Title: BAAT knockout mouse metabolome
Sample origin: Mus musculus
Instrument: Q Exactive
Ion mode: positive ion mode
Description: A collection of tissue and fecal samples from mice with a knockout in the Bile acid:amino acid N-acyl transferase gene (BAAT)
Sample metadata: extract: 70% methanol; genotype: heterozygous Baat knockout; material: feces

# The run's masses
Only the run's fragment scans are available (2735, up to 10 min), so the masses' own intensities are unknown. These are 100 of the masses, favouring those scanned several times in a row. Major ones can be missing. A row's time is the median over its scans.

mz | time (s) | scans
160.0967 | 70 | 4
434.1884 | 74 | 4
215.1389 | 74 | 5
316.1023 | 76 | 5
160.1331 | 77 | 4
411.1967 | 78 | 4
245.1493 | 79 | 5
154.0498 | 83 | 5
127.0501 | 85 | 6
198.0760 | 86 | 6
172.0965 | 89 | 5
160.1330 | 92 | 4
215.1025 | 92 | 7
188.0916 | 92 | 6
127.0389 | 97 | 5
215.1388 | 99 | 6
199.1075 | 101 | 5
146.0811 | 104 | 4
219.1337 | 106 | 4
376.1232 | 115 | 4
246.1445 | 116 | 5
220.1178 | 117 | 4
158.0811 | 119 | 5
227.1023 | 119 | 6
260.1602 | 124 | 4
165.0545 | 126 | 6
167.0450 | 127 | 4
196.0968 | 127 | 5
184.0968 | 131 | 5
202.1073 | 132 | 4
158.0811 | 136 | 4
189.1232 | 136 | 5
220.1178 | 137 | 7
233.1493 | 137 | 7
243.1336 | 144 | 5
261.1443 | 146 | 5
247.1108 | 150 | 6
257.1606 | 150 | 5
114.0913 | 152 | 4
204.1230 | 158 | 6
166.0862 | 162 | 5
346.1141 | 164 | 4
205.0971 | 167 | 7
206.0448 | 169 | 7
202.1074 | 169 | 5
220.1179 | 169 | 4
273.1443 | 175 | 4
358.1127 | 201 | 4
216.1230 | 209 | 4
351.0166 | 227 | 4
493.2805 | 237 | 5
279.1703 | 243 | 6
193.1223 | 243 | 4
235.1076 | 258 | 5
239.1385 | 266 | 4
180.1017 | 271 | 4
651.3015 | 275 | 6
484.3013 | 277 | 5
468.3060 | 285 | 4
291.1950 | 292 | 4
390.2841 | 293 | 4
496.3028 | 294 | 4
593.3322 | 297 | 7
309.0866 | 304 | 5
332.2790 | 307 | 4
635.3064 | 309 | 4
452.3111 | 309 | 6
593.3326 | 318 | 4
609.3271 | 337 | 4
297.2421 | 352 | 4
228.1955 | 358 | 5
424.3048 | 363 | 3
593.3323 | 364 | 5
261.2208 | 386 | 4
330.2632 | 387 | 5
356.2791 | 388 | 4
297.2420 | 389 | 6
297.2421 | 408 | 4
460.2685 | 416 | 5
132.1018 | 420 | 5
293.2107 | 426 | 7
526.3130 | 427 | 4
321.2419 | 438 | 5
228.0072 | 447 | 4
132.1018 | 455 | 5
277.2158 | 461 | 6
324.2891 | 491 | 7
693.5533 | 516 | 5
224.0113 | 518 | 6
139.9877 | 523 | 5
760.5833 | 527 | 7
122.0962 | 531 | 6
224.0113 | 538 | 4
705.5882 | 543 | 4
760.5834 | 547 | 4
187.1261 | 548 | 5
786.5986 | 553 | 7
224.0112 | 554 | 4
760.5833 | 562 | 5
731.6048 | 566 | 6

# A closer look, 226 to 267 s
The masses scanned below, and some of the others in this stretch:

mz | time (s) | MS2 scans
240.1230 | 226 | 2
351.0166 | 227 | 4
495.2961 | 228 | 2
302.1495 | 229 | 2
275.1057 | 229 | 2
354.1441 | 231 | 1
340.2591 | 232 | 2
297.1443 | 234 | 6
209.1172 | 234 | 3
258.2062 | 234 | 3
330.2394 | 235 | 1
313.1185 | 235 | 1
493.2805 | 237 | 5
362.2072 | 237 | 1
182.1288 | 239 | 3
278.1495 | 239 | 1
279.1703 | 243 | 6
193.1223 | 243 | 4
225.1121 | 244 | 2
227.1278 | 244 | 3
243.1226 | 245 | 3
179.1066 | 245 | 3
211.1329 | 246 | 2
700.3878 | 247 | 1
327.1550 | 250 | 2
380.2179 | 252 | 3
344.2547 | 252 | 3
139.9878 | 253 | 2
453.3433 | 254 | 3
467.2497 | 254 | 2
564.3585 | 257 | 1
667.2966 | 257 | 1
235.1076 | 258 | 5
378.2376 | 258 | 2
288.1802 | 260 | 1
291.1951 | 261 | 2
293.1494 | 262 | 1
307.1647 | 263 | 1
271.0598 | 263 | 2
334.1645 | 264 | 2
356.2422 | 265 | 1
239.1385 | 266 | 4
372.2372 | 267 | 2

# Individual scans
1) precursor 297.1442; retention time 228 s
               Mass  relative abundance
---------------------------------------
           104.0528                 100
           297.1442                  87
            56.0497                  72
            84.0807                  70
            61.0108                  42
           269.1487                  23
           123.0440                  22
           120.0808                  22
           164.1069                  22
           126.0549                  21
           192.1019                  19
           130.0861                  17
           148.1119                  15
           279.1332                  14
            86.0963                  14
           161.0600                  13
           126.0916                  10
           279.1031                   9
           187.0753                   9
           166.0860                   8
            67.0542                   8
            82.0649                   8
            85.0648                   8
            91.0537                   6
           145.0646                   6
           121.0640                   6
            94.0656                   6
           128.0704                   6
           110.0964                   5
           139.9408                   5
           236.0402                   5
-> Best ion formula, uncertain: C14H21N2O5+.
Peaks: 56.0497 = C3H6N+; 67.0542 = C5H7+; 82.0649 = C5H8N+; 84.0807 = C5H10N+; 85.0648 = C5H9O+; 86.0963 = C5H12N+; 91.0537 = C7H7+; 94.0656 = C6H8N+; 110.0964 = C7H12N+; 120.0808 = C8H10N+; 121.0640 = C8H9O+; 123.0440 = C7H7O2+; 126.0549 = C6H8NO2+; 126.0916 = C7H12NO+; 128.0704 = C6H10NO2+; 130.0861 = C6H12NO2+; 145.0646 = C10H9O+; 148.1119 = C10H14N+; 161.0600 = C10H9O2+; 164.1069 = C10H14NO+; 166.0860 = C9H12NO2+; 187.0753 = C12H11O2+; 192.1019 = C11H14NO2+; 269.1487 = C13H21N2O4+ (CO lost); 279.1332 = C14H19N2O4+ (H2O lost); 297.1442 = C14H21N2O5+ (precursor)

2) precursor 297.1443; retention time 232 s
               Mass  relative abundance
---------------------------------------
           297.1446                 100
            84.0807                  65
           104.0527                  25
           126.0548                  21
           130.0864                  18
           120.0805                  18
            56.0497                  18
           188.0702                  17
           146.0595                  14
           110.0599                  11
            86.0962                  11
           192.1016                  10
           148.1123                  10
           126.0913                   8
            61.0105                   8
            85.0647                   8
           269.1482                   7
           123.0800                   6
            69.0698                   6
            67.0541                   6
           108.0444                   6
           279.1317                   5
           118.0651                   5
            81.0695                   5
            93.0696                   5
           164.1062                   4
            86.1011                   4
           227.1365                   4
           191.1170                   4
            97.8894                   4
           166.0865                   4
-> Best ion formula, uncertain: C14H21N2O5+.
Peaks: 56.0497 = C3H6N+; 67.0541 = C5H7+; 69.0698 = C5H9+; 81.0695 = C6H9+; 84.0807 = C5H10N+; 85.0647 = C5H9O+; 86.0962 = C5H12N+; 93.0696 = C7H9+; 108.0444 = C6H6NO+; 110.0599 = C6H8NO+; 118.0651 = C8H8N+; 120.0805 = C8H10N+; 123.0800 = C8H11O+; 126.0548 = C6H8NO2+; 126.0913 = C7H12NO+; 130.0864 = C6H12NO2+; 146.0595 = C9H8NO+; 148.1123 = C10H14N+; 164.1062 = C10H14NO+; 166.0865 = C9H12NO2+; 188.0702 = C11H10NO2+; 191.1170 = C11H15N2O+; 192.1016 = C11H14NO2+; 269.1482 = C13H21N2O4+ (CO lost); 297.1446 = C14H21N2O5+ (precursor)

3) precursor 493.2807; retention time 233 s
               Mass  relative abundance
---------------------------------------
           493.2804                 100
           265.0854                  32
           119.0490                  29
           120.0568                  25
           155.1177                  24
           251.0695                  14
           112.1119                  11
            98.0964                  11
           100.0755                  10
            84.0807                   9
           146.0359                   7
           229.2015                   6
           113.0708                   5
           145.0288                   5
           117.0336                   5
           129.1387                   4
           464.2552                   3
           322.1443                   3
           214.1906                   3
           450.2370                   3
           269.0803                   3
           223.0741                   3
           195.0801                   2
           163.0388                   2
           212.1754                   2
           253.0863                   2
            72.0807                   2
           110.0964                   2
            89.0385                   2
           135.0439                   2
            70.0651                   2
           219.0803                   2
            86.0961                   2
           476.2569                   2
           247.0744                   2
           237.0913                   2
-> C28H37N4O4+; most likely C28H36N4O4 as [M+H]+. No structure assigned.
Candidates for C28H36N4O4 [M+H]+, with the chance of each: 0.24 O=C1C2c3cc(ccc3OC2c2ccc(O)cc2)C2CC(O)=NCCCN1CCCCNCCCN2; 0.20 O=C1CC2NCCCNCCCCN(CCCN1)C(=O)C=Cc1ccc(O)c(c1)Oc1ccc2cc1; 0.06 O=C1CC2NCCCNCCCCN(CCCN1)C(=O)C1c3c(cccc32)OC1c1ccc(O)cc1; 0.03 O=C1CC2NCCCCNCCCN(CCCN1)C(=O)C1c3cc2ccc3OC1c1ccc(O)cc1; 0.47 none of these
Peaks: 70.0651 = C4H8N+; 72.0807 = C4H10N+; 84.0807 = C5H10N+; 86.0961 = C5H12N+; 89.0385 = C7H5+; 98.0964 = C6H12N+; 100.0755 = C5H10NO+; 110.0964 = C7H12N+; 112.1119 = C7H14N+; 113.0708 = C5H9N2O+; 117.0336 = C8H5O+; 119.0490 = C8H7O+; 120.0568 = C8H8O+•; 129.1387 = C7H17N2+; 135.0439 = C8H7O2+; 145.0288 = C9H5O2+; 146.0359 = C9H6O2+•; 155.1177 = C8H15N2O+; 163.0388 = C9H7O3+; 195.0801 = C14H11O+; 212.1754 = C11H22N3O+; 214.1906 = C11H24N3O+; 219.0803 = C16H11O+; 229.2015 = C11H25N4O+; 237.0913 = C16H13O2+; 247.0744 = C17H11O2+; 251.0695 = C16H11O3+; 253.0863 = C16H13O3+; 265.0854 = C17H13O3+; 269.0803 = C16H13O4+; 322.1443 = C20H20NO3+; 450.2370 = C26H32N3O4+ (C2H5N lost); 464.2552 = C27H34N3O4+ (CH3N lost); 493.2804 = C28H37N4O4+ (precursor)

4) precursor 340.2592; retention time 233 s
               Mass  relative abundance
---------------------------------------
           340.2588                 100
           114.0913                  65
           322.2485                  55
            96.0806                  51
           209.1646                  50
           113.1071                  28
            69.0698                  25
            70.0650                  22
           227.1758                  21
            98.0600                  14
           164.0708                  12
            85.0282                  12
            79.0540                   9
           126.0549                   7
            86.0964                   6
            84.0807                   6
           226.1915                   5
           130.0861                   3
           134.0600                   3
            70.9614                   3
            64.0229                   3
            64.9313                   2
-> Likely O=C1CCCCCNC(=O)CCCCCNC(=O)CCCCCN1 (C18H33N3O3, [M+H]+).
Candidates for C18H33N3O3 [M+H]+, with the chance of each: 0.73 O=C1CCCCCNC(=O)CCCCCNC(=O)CCCCCN1; 0.27 none of these
Peaks: 69.0698 = C5H9+; 70.0650 = C4H8N+; 79.0540 = C6H7+; 84.0807 = C5H10N+; 85.0282 = C4H5O2+; 86.0964 = C5H12N+; 96.0806 = C6H10N+; 98.0600 = C5H8NO+; 113.1071 = C6H13N2+; 114.0913 = C6H12NO+; 126.0549 = C6H8NO2+; 130.0861 = C6H12NO2+; 134.0600 = C8H8NO+; 164.0708 = C9H10NO2+; 209.1646 = C12H21N2O+; 226.1915 = C12H24N3O+; 227.1758 = C12H23N2O2+; 322.2485 = C18H32N3O2+ (H2O lost); 340.2588 = C18H34N3O3+ (precursor)

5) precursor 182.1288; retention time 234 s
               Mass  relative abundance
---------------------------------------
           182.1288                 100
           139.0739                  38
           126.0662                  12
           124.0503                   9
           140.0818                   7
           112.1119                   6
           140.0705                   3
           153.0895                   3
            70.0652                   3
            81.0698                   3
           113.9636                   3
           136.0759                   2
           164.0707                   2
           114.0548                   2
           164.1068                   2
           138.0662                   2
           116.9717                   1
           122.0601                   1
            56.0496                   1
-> C9H16N3O+; most likely C9H15N3O as [M+H]+. No structure assigned.
Peaks: 70.0652 = C4H8N+; 81.0698 = C6H9+; 112.1119 = C7H14N+ (C2H2N2O lost); 124.0503 = C5H6N3O+ (C4H10 lost); 126.0662 = C5H8N3O+ (C4H8 lost); 136.0759 = C8H10NO+ (CH6N2 lost); 138.0662 = C6H8N3O+ (C3H8 lost); 139.0739 = C6H9N3O+•; 140.0818 = C6H10N3O+ (C3H6 lost); 182.1288 = C9H16N3O+ (precursor)

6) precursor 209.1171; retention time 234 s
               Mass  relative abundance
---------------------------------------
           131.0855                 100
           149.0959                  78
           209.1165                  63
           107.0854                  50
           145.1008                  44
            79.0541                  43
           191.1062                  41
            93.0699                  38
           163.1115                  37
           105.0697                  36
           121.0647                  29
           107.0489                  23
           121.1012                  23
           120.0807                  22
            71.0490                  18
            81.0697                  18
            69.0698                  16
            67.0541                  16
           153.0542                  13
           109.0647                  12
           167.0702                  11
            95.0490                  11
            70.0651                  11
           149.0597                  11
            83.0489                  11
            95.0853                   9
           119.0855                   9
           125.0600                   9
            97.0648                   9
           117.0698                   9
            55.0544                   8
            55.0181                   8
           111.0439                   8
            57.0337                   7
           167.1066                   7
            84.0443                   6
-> Neutral losses: H2O to 191.1062, CH2O2 to 163.1115, C2H4O2 to 149.0959, CH2O2 + H2O to 145.1008. By mass alone: 167.1066 C10H15O2+, 167.0702 C9H11O3+, 163.1115 C11H15O+, 153.0542 C8H9O3+, 149.0959 C10H13O+, 145.1008 C11H13+, 131.0855 C10H11+, 125.0600 C7H9O2+, 121.1012 C9H13+, 121.0647 C8H9O+, 119.0855 C9H11+, 117.0698 C9H9+, 111.0439 C6H7O2+, 109.0647 C7H9O+, 107.0854 C8H11+, 107.0489 C7H7O+, 105.0697 C8H9+, 97.0648 C6H9O+, 95.0853 C7H11+, 95.0490 C6H7O+, 93.0699 C7H9+, 83.0489 C5H7O+, 81.0697 C6H9+, 79.0541 C6H7+, 71.0490 C4H7O+, 70.0651 C4H8N+, 69.0698 C5H9+, 67.0541 C5H7+, 57.0337 C3H5O+, 55.0544 C4H7+, 55.0181 C3H3O+.

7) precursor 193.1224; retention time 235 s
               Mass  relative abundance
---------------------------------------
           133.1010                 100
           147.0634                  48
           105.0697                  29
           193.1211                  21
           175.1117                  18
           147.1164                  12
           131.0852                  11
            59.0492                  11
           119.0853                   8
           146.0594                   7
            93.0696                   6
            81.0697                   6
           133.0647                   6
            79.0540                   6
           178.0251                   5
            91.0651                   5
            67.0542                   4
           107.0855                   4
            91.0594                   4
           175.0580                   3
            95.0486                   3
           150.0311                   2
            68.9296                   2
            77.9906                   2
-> Likely Jasmonic acid, CCC=CCC1C(=O)CCC1CC(=O)O (C12H18O3, [M+H-H2O]+).
Candidates for C12H18O3 [M+H-H2O]+, with the chance of each: 0.75 Jasmonic acid, CCC=CCC1C(=O)CCC1CC(=O)O; 0.25 none of these
Peaks: 59.0492 = C3H7O+; 67.0542 = C5H7+; 79.0540 = C6H7+; 81.0697 = C6H9+; 93.0696 = C7H9+; 105.0697 = C8H9+ (C4H8O2 lost); 107.0855 = C8H11+ (C4H6O2 lost); 119.0853 = C9H11+ (C3H6O2 lost); 131.0852 = C10H11+ (C2H6O2 lost); 133.0647 = C9H9O+ (C3H8O lost); 133.1010 = C10H13+ (C2H4O2 lost); 147.1164 = C11H15+ (CH2O2 lost); 175.1117 = C12H15O+ (H2O lost); 193.1211 = C12H17O2+ (precursor)

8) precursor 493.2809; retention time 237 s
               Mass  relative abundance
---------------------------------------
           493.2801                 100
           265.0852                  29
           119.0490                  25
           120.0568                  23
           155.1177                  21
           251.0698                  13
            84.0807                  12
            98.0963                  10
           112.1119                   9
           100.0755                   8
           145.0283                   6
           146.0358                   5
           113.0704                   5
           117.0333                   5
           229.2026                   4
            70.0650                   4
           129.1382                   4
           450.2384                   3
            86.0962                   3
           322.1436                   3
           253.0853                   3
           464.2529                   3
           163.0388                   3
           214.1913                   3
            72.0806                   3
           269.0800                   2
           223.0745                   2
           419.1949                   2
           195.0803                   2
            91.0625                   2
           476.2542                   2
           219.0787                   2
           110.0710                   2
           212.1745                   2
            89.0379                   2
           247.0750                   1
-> C28H37N4O4+; most likely C28H36N4O4 as [M+H]+. No structure assigned.
Candidates for C28H36N4O4 [M+H]+, with the chance of each: 0.24 O=C1C2c3cc(ccc3OC2c2ccc(O)cc2)C2CC(O)=NCCCN1CCCCNCCCN2; 0.20 O=C1CC2NCCCNCCCCN(CCCN1)C(=O)C=Cc1ccc(O)c(c1)Oc1ccc2cc1; 0.06 O=C1CC2NCCCNCCCCN(CCCN1)C(=O)C1c3c(cccc32)OC1c1ccc(O)cc1; 0.03 O=C1CC2NCCCCNCCCN(CCCN1)C(=O)C1c3cc2ccc3OC1c1ccc(O)cc1; 0.47 none of these
Peaks: 70.0650 = C4H8N+; 72.0806 = C4H10N+; 84.0807 = C5H10N+; 86.0962 = C5H12N+; 89.0379 = C7H5+; 98.0963 = C6H12N+; 100.0755 = C5H10NO+; 110.0710 = C5H8N3+; 112.1119 = C7H14N+; 113.0704 = C5H9N2O+; 117.0333 = C8H5O+; 119.0490 = C8H7O+; 120.0568 = C8H8O+•; 129.1382 = C7H17N2+; 145.0283 = C9H5O2+; 146.0358 = C9H6O2+•; 155.1177 = C8H15N2O+; 163.0388 = C9H7O3+; 195.0803 = C14H11O+; 212.1745 = C11H22N3O+; 214.1913 = C11H24N3O+; 223.0745 = C15H11O2+; 229.2026 = C11H25N4O+; 247.0750 = C17H11O2+; 251.0698 = C16H11O3+; 253.0853 = C16H13O3+; 265.0852 = C17H13O3+; 269.0800 = C16H13O4+; 322.1436 = C20H20NO3+; 419.1949 = C25H27N2O4+ (C3H10N2 lost); 450.2384 = C26H32N3O4+ (C2H5N lost); 464.2529 = C27H34N3O4+ (CH3N lost); 476.2542 = C28H34N3O4+ (NH3 lost); 493.2801 = C28H37N4O4+ (precursor)

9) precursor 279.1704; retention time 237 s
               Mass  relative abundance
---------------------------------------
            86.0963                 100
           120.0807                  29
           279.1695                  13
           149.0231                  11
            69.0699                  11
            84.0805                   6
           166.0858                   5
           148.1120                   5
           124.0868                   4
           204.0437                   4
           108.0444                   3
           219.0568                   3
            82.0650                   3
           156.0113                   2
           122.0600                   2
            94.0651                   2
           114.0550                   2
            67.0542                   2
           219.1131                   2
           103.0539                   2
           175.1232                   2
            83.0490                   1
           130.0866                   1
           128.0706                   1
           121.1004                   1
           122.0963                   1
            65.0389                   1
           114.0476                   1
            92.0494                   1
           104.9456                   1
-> [M+H]+ of C15H22N2O3; a weak lead is H-Leu-Phe-OH, CC(C)CC(N)C(=O)NC(Cc1ccccc1)C(=O)O or something close to it. Likely class: Carboxylic acids and derivatives.
Peaks: 69.0699 = C5H9+; 84.0805 = C5H10N+; 86.0963 = C5H12N+; 120.0807 = C8H10N+; 148.1120 = C10H14N+; 149.0231 = C8H5O3+; 166.0858 = C9H12NO2+; 279.1695 = C15H23N2O3+ (precursor)

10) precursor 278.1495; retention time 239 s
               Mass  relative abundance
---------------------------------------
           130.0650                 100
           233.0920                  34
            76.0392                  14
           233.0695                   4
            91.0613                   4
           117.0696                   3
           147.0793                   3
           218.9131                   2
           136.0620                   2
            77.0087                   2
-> C14H20N3O3+; most likely C14H16N2O3 as [M+NH4]+. No structure assigned.
Peaks: 76.0392 = C2H6NO2+; 130.0650 = C9H8N+; 233.0920 = C12H13N2O3+ (C2H7N lost)

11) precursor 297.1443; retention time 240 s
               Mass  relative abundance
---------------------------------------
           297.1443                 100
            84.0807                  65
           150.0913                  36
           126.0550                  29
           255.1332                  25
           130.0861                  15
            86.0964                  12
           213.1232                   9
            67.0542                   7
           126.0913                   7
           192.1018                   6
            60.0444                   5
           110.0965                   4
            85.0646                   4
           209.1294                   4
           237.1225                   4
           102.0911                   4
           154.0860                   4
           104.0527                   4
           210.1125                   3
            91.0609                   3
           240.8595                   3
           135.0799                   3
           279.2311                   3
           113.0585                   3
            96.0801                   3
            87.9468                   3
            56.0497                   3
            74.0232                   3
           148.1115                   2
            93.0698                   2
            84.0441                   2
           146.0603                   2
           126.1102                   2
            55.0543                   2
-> C14H21N2O5+; most likely C14H20N2O5 as [M+H]+. No structure assigned. Likely class: Carboxylic acids and derivatives.
Candidates, with the chance of each: 0.15 CC(=O)NC(CCCCn1cc(O)c(=O)cc1C)C(=O)O as [M+H]+ (in silico); 0.03 CC(=O)NC(CCCCN1C(C)=C(O)C(=O)C1(C)O)C(=O)O as [M+H-H2O]+; 0.82 none of these
Peaks: 60.0444 = C2H6NO+; 67.0542 = C5H7+; 84.0807 = C5H10N+; 85.0646 = C5H9O+; 86.0964 = C5H12N+; 96.0801 = C6H10N+; 102.0911 = C5H12NO+; 110.0965 = C7H12N+; 126.0550 = C6H8NO2+; 126.0913 = C7H12NO+; 130.0861 = C6H12NO2+; 135.0799 = C9H11O+; 150.0913 = C9H12NO+; 154.0860 = C8H12NO2+; 192.1018 = C11H14NO2+; 210.1125 = C11H16NO3+ (C3H5NO2 lost); 213.1232 = C10H17N2O3+ (C4H4O2 lost); 237.1225 = C12H17N2O3+ (C2H4O2 lost); 255.1332 = C12H19N2O4+ (C2H2O lost); 297.1443 = C14H21N2O5+ (precursor)

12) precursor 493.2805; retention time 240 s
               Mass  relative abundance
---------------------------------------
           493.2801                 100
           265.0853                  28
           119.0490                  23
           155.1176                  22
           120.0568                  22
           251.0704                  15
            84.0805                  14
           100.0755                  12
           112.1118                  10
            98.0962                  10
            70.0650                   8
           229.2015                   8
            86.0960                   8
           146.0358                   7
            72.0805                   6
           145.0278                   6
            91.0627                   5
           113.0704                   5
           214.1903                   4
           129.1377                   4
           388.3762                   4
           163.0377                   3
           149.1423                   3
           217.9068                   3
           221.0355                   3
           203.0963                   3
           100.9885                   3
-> C28H37N4O4+; most likely C28H36N4O4 as [M+H]+. No structure assigned.
Candidates for C28H36N4O4 [M+H]+, with the chance of each: 0.24 O=C1C2c3cc(ccc3OC2c2ccc(O)cc2)C2CC(O)=NCCCN1CCCCNCCCN2; 0.20 O=C1CC2NCCCNCCCCN(CCCN1)C(=O)C=Cc1ccc(O)c(c1)Oc1ccc2cc1; 0.06 O=C1CC2NCCCNCCCCN(CCCN1)C(=O)C1c3c(cccc32)OC1c1ccc(O)cc1; 0.03 O=C1CC2NCCCCNCCCN(CCCN1)C(=O)C1c3cc2ccc3OC1c1ccc(O)cc1; 0.47 none of these
Peaks: 70.0650 = C4H8N+; 72.0805 = C4H10N+; 84.0805 = C5H10N+; 86.0960 = C5H12N+; 98.0962 = C6H12N+; 100.0755 = C5H10NO+; 112.1118 = C7H14N+; 113.0704 = C5H9N2O+; 119.0490 = C8H7O+; 120.0568 = C8H8O+•; 129.1377 = C7H17N2+; 145.0278 = C9H5O2+; 146.0358 = C9H6O2+•; 155.1176 = C8H15N2O+; 163.0377 = C7H5N3O2+•; 214.1903 = C11H24N3O+; 229.2015 = C11H25N4O+; 251.0704 = C16H11O3+; 265.0853 = C17H13O3+; 493.2801 = C28H37N4O4+ (precursor)

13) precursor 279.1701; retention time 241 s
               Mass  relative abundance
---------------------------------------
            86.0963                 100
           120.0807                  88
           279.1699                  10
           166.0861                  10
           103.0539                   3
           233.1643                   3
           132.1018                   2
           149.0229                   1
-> [M+H]+ of C15H22N2O3; a weak lead is H-Leu-Phe-OH, CC(C)CC(N)C(=O)NC(Cc1ccccc1)C(=O)O or something close to it. Likely class: Carboxylic acids and derivatives.
Peaks: 86.0963 = C5H12N+; 120.0807 = C8H10N+; 166.0861 = C9H12NO2+; 279.1699 = C15H23N2O3+ (precursor)

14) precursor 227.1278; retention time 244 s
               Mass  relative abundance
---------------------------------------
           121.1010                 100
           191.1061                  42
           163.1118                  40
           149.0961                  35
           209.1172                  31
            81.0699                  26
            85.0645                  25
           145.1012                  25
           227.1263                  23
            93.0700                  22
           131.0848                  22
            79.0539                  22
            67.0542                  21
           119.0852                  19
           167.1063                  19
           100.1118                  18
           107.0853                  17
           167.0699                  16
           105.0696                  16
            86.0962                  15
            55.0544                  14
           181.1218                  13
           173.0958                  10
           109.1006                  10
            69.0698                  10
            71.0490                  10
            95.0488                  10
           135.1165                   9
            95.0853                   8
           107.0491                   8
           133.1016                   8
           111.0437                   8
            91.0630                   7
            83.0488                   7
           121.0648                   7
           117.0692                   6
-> Neutral losses: H2O to 209.1172, 2 H2O to 191.1061, CH2O2 + H2O to 163.1118, C6H10O4 to 81.0699. By mass alone: 163.1118 C11H15O+, 149.0961 C10H13O+, 135.1165 C10H15+, 121.1010 C9H13+, 121.0648 C8H9O+, 119.0852 C9H11+, 111.0437 C6H7O2+, 109.1006 C8H13+, 107.0853 C8H11+, 107.0491 C7H7O+, 105.0696 C8H9+, 95.0853 C7H11+, 95.0488 C6H7O+, 93.0700 C7H9+, 86.0962 C5H12N+, 85.0645 C5H9O+, 83.0488 C5H7O+, 81.0699 C6H9+, 79.0539 C6H7+, 71.0490 C4H7O+, 69.0698 C5H9+, 67.0542 C5H7+, 55.0544 C4H7+.

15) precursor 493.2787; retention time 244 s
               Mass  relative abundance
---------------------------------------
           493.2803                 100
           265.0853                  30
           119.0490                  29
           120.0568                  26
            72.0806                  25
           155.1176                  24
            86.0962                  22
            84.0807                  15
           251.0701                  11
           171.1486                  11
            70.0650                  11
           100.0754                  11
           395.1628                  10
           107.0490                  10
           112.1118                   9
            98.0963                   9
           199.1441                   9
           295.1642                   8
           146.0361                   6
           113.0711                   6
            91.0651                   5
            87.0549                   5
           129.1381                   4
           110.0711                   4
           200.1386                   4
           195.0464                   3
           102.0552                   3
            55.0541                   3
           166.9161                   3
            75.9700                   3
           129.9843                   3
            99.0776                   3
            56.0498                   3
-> Best ion formula, uncertain: C28H37N4O4+.
Candidates for C28H36N4O4 [M+H]+, with the chance of each: 0.18 O=C1C2c3cc(ccc3OC2c2ccc(O)cc2)C2CC(O)=NCCCN1CCCCNCCCN2; 0.14 O=C1CC2NCCCNCCCCN(CCCN1)C(=O)C=Cc1ccc(O)c(c1)Oc1ccc2cc1; 0.04 O=C1CC2NCCCNCCCCN(CCCN1)C(=O)C1c3c(cccc32)OC1c1ccc(O)cc1; 0.64 none of these
Peaks: 55.0541 = C4H7+; 56.0498 = C3H6N+; 70.0650 = C4H8N+; 72.0806 = C4H10N+; 84.0807 = C5H10N+; 86.0962 = C5H12N+; 87.0549 = C3H7N2O+; 98.0963 = C6H12N+; 100.0754 = C5H10NO+; 102.0552 = C4H8NO2+; 107.0490 = C7H7O+; 110.0711 = C5H8N3+; 112.1118 = C7H14N+; 113.0711 = C5H9N2O+; 119.0490 = C8H7O+; 120.0568 = C8H8O+•; 129.1381 = C7H17N2+; 146.0361 = C9H6O2+•; 155.1176 = C8H15N2O+; 171.1486 = C9H19N2O+; 199.1441 = C10H19N2O2+; 200.1386 = C9H18N3O2+; 251.0701 = C16H11O3+; 265.0853 = C17H13O3+; 295.1642 = C15H23N2O4+; 493.2803 = C28H37N4O4+ (precursor)

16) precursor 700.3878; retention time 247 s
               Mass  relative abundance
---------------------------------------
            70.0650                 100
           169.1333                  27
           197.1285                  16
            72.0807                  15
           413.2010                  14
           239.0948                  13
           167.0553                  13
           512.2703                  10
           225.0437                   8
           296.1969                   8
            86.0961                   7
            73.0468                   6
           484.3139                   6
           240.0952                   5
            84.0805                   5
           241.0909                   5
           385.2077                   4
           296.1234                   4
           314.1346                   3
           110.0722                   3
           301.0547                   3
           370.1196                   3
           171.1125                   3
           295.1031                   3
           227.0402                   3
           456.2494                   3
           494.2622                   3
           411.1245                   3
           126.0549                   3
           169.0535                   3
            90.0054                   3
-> C31H54N7O11+; most likely C31H53N7O11 as [M+H]+. No structure assigned. Likely class: Polypeptides.
Peaks: 70.0650 = C4H8N+; 72.0807 = C4H10N+; 84.0805 = C5H10N+; 86.0961 = C5H12N+; 169.1333 = C9H17N2O+; 197.1285 = C10H17N2O2+; 241.0909 = C8H17O8+; 296.1969 = C15H26N3O3+; 512.2703 = C23H38N5O8+

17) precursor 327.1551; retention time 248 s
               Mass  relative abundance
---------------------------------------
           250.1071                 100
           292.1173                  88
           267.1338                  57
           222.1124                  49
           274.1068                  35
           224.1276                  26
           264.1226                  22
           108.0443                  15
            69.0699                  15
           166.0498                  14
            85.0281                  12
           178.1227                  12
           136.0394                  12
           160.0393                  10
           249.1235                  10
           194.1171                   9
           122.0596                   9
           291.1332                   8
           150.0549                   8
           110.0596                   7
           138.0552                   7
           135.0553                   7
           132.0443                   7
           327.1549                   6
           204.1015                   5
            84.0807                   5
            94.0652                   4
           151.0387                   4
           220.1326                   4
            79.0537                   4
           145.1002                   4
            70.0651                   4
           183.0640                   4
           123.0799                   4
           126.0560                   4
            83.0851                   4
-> C15H23N2O6+; most likely C15H22N2O6 as [M+H]+. No structure assigned.
Peaks: 69.0699 = C5H9+; 84.0807 = C5H10N+; 85.0281 = C4H5O2+; 94.0652 = C6H8N+; 108.0443 = C6H6NO+; 110.0596 = C6H8NO+; 122.0596 = C7H8NO+; 132.0443 = C8H6NO+; 135.0553 = C7H7N2O+; 136.0394 = C7H6NO2+; 138.0552 = C7H8NO2+; 150.0549 = C8H8NO2+; 151.0387 = C8H7O3+; 160.0393 = C9H6NO2+; 166.0498 = C8H8NO3+; 178.1227 = C11H16NO+; 194.1171 = C11H16NO2+; 204.1015 = C12H14NO2+; 222.1124 = C12H16NO3+; 224.1276 = C12H18NO3+; 249.1235 = C13H17N2O3+ (C2H6O3 lost); 250.1071 = C13H16NO4+ (C2H7NO2 lost); 264.1226 = C14H18NO4+ (CH5NO2 lost); 267.1338 = C13H19N2O4+ (C2H4O2 lost); 274.1068 = C15H16NO4+ (2 H2O + NH3 lost); 291.1332 = C15H19N2O4+ (2 H2O lost); 292.1173 = C15H18NO5+ (H2O + NH3 lost); 327.1549 = C15H23N2O6+ (precursor)

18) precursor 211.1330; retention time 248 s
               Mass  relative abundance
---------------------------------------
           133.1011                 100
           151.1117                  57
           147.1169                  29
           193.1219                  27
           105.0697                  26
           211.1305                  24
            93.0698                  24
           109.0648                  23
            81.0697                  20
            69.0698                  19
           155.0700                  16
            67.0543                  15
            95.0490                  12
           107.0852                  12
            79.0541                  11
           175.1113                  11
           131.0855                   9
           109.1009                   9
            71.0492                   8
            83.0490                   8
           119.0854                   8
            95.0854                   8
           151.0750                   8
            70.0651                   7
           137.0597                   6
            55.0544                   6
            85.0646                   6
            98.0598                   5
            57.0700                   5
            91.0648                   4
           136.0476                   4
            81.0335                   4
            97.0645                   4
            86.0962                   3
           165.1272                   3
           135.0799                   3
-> This mass peaks at the same time as that of scan 7, and the two masses fit one molecule, C12H18O3, as [M+H-H2O]+ there and [M+H]+ here. [M+H]+ of Jasmonic acid (C12H18O3); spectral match. CCC=CCC1C(=O)CCC1CC(=O)O.
Peaks: 55.0544 = C4H7+; 57.0700 = C4H9+; 67.0543 = C5H7+; 69.0698 = C5H9+; 71.0492 = C4H7O+; 79.0541 = C6H7+; 81.0697 = C6H9+; 83.0490 = C5H7O+; 85.0646 = C5H9O+; 93.0698 = C7H9+; 95.0490 = C6H7O+; 95.0854 = C7H11+; 97.0645 = C6H9O+; 105.0697 = C8H9+; 107.0852 = C8H11+; 109.0648 = C7H9O+; 109.1009 = C8H13+; 119.0854 = C9H11+ (C3H8O3 lost); 131.0855 = C10H11+; 133.1011 = C10H13+ (C2H6O3 lost); 137.0597 = C8H9O2+ (C4H10O lost); 147.1169 = C11H15+ (CH2O2 + H2O lost); 151.0750 = C9H11O2+ (C3H8O lost); 151.1117 = C10H15O+ (C2H4O2 lost); 155.0700 = C8H11O3+ (C4H8 lost); 165.1272 = C11H17O+ (CH2O2 lost); 175.1113 = C12H15O+ (2 H2O lost); 193.1219 = C12H17O2+ (H2O lost); 211.1305 = C12H19O3+ (precursor)

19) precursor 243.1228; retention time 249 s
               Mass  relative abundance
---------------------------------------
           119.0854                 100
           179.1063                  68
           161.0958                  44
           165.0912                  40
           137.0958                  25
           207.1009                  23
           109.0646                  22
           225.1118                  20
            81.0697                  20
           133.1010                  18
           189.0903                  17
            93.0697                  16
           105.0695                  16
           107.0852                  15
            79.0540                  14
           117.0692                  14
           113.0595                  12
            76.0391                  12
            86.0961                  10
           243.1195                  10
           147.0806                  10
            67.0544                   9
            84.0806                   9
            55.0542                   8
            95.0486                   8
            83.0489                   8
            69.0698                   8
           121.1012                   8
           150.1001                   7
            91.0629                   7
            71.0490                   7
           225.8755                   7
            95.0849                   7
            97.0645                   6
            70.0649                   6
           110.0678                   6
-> C12H19O5+; most likely C12H18O5 as [M+H]+. No structure assigned.
Peaks: 55.0542 = C4H7+; 67.0544 = C5H7+; 69.0698 = C5H9+; 71.0490 = C4H7O+; 79.0540 = C6H7+; 81.0697 = C6H9+; 83.0489 = C5H7O+; 93.0697 = C7H9+; 95.0486 = C6H7O+; 95.0849 = C7H11+; 97.0645 = C6H9O+; 105.0695 = C8H9+; 107.0852 = C8H11+; 109.0646 = C7H9O+; 113.0595 = C6H9O2+; 117.0692 = C9H9+; 119.0854 = C9H11+; 121.1012 = C9H13+; 133.1010 = C10H13+; 137.0958 = C9H13O+; 147.0806 = C10H11O+; 161.0958 = C11H13O+; 165.0912 = C10H13O2+ (C2H6O3 lost); 179.1063 = C11H15O2+ (CH2O2 + H2O lost); 189.0903 = C12H13O2+ (3 H2O lost); 207.1009 = C12H15O3+ (2 H2O lost); 225.1118 = C12H17O4+ (H2O lost); 243.1195 = C12H19O5+ (precursor)

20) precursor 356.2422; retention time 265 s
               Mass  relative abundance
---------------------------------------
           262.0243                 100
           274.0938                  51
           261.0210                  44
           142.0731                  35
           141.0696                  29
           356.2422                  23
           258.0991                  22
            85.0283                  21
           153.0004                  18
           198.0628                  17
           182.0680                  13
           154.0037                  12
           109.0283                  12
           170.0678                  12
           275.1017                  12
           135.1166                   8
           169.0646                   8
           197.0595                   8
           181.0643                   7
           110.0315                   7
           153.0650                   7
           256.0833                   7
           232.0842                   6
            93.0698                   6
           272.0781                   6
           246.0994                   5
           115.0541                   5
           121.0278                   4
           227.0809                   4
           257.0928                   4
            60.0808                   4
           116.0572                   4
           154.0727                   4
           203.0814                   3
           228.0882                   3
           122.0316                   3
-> By mass alone: 141.0696 C11H9+, 135.1166 C10H15+, 109.0283 C6H5O2+, 93.0698 C7H9+, 85.0283 C4H5O2+.

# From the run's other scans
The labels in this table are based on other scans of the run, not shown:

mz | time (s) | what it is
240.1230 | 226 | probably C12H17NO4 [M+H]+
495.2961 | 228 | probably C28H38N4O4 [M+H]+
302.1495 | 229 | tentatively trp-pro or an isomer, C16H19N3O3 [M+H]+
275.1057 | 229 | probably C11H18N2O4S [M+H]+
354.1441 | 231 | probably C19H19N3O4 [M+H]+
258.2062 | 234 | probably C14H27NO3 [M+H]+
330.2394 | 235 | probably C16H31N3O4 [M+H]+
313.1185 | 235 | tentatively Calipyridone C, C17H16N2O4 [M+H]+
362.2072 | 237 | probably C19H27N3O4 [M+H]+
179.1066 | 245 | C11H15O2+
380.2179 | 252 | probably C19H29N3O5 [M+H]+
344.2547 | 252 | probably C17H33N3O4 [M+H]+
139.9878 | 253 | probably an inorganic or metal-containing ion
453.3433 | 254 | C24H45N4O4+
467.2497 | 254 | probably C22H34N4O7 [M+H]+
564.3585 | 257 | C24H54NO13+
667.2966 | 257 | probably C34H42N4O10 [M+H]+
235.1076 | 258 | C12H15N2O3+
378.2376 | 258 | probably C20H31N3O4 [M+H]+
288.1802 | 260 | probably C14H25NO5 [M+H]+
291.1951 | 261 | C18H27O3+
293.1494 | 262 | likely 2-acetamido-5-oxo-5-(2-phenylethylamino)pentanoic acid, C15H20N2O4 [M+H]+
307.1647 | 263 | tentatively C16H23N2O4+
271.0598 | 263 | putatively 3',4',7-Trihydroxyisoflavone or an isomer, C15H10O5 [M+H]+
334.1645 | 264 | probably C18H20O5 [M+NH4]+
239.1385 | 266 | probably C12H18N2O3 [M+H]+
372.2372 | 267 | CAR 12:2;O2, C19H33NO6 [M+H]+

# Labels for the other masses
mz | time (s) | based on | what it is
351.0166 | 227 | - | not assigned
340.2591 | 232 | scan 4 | likely O=C1CCCCCNC(=O)CCCCCNC(=O)CCCCCN1, C18H33N3O3 [M+H]+, usually a lab contaminant
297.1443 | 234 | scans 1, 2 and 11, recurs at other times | probably C14H20N2O5 [M+H]+ (perhaps background, or a peak's tail)
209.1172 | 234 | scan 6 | not assigned
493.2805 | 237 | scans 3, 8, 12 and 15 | probably C28H36N4O4 [M+H]+
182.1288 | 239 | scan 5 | probably C9H15N3O [M+H]+
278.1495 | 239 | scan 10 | probably C14H16N2O3 [M+NH4]+
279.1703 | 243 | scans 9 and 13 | tentatively H-Leu-Phe-OH or an isomer, C15H22N2O3 [M+H]+
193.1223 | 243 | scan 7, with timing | probably [M+H-H2O]+ of the molecule that gives 211.1329 (putatively Jasmonic acid)
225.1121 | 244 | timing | probably [M+H-H2O]+ of the molecule that gives 243.1226 (C12H18O5)
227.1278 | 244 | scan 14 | not assigned
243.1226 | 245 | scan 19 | probably C12H18O5 [M+H]+
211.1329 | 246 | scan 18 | putatively Jasmonic acid, C12H18O3 [M+H]+
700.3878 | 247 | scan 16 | probably C31H53N7O11 [M+H]+
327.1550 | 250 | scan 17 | probably C15H22N2O6 [M+H]+
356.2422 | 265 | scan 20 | not assigned

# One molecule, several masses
- At 245 s, 2 masses probably come from one molecule, C12H18O5: 243.1226 [M+H]+ and 225.1121 [M+H-H2O]+.
- At 246 s, 2 masses probably come from one molecule, putatively Jasmonic acid (C12H18O3): 211.1329 [M+H]+ and 193.1223 [M+H-H2O]+.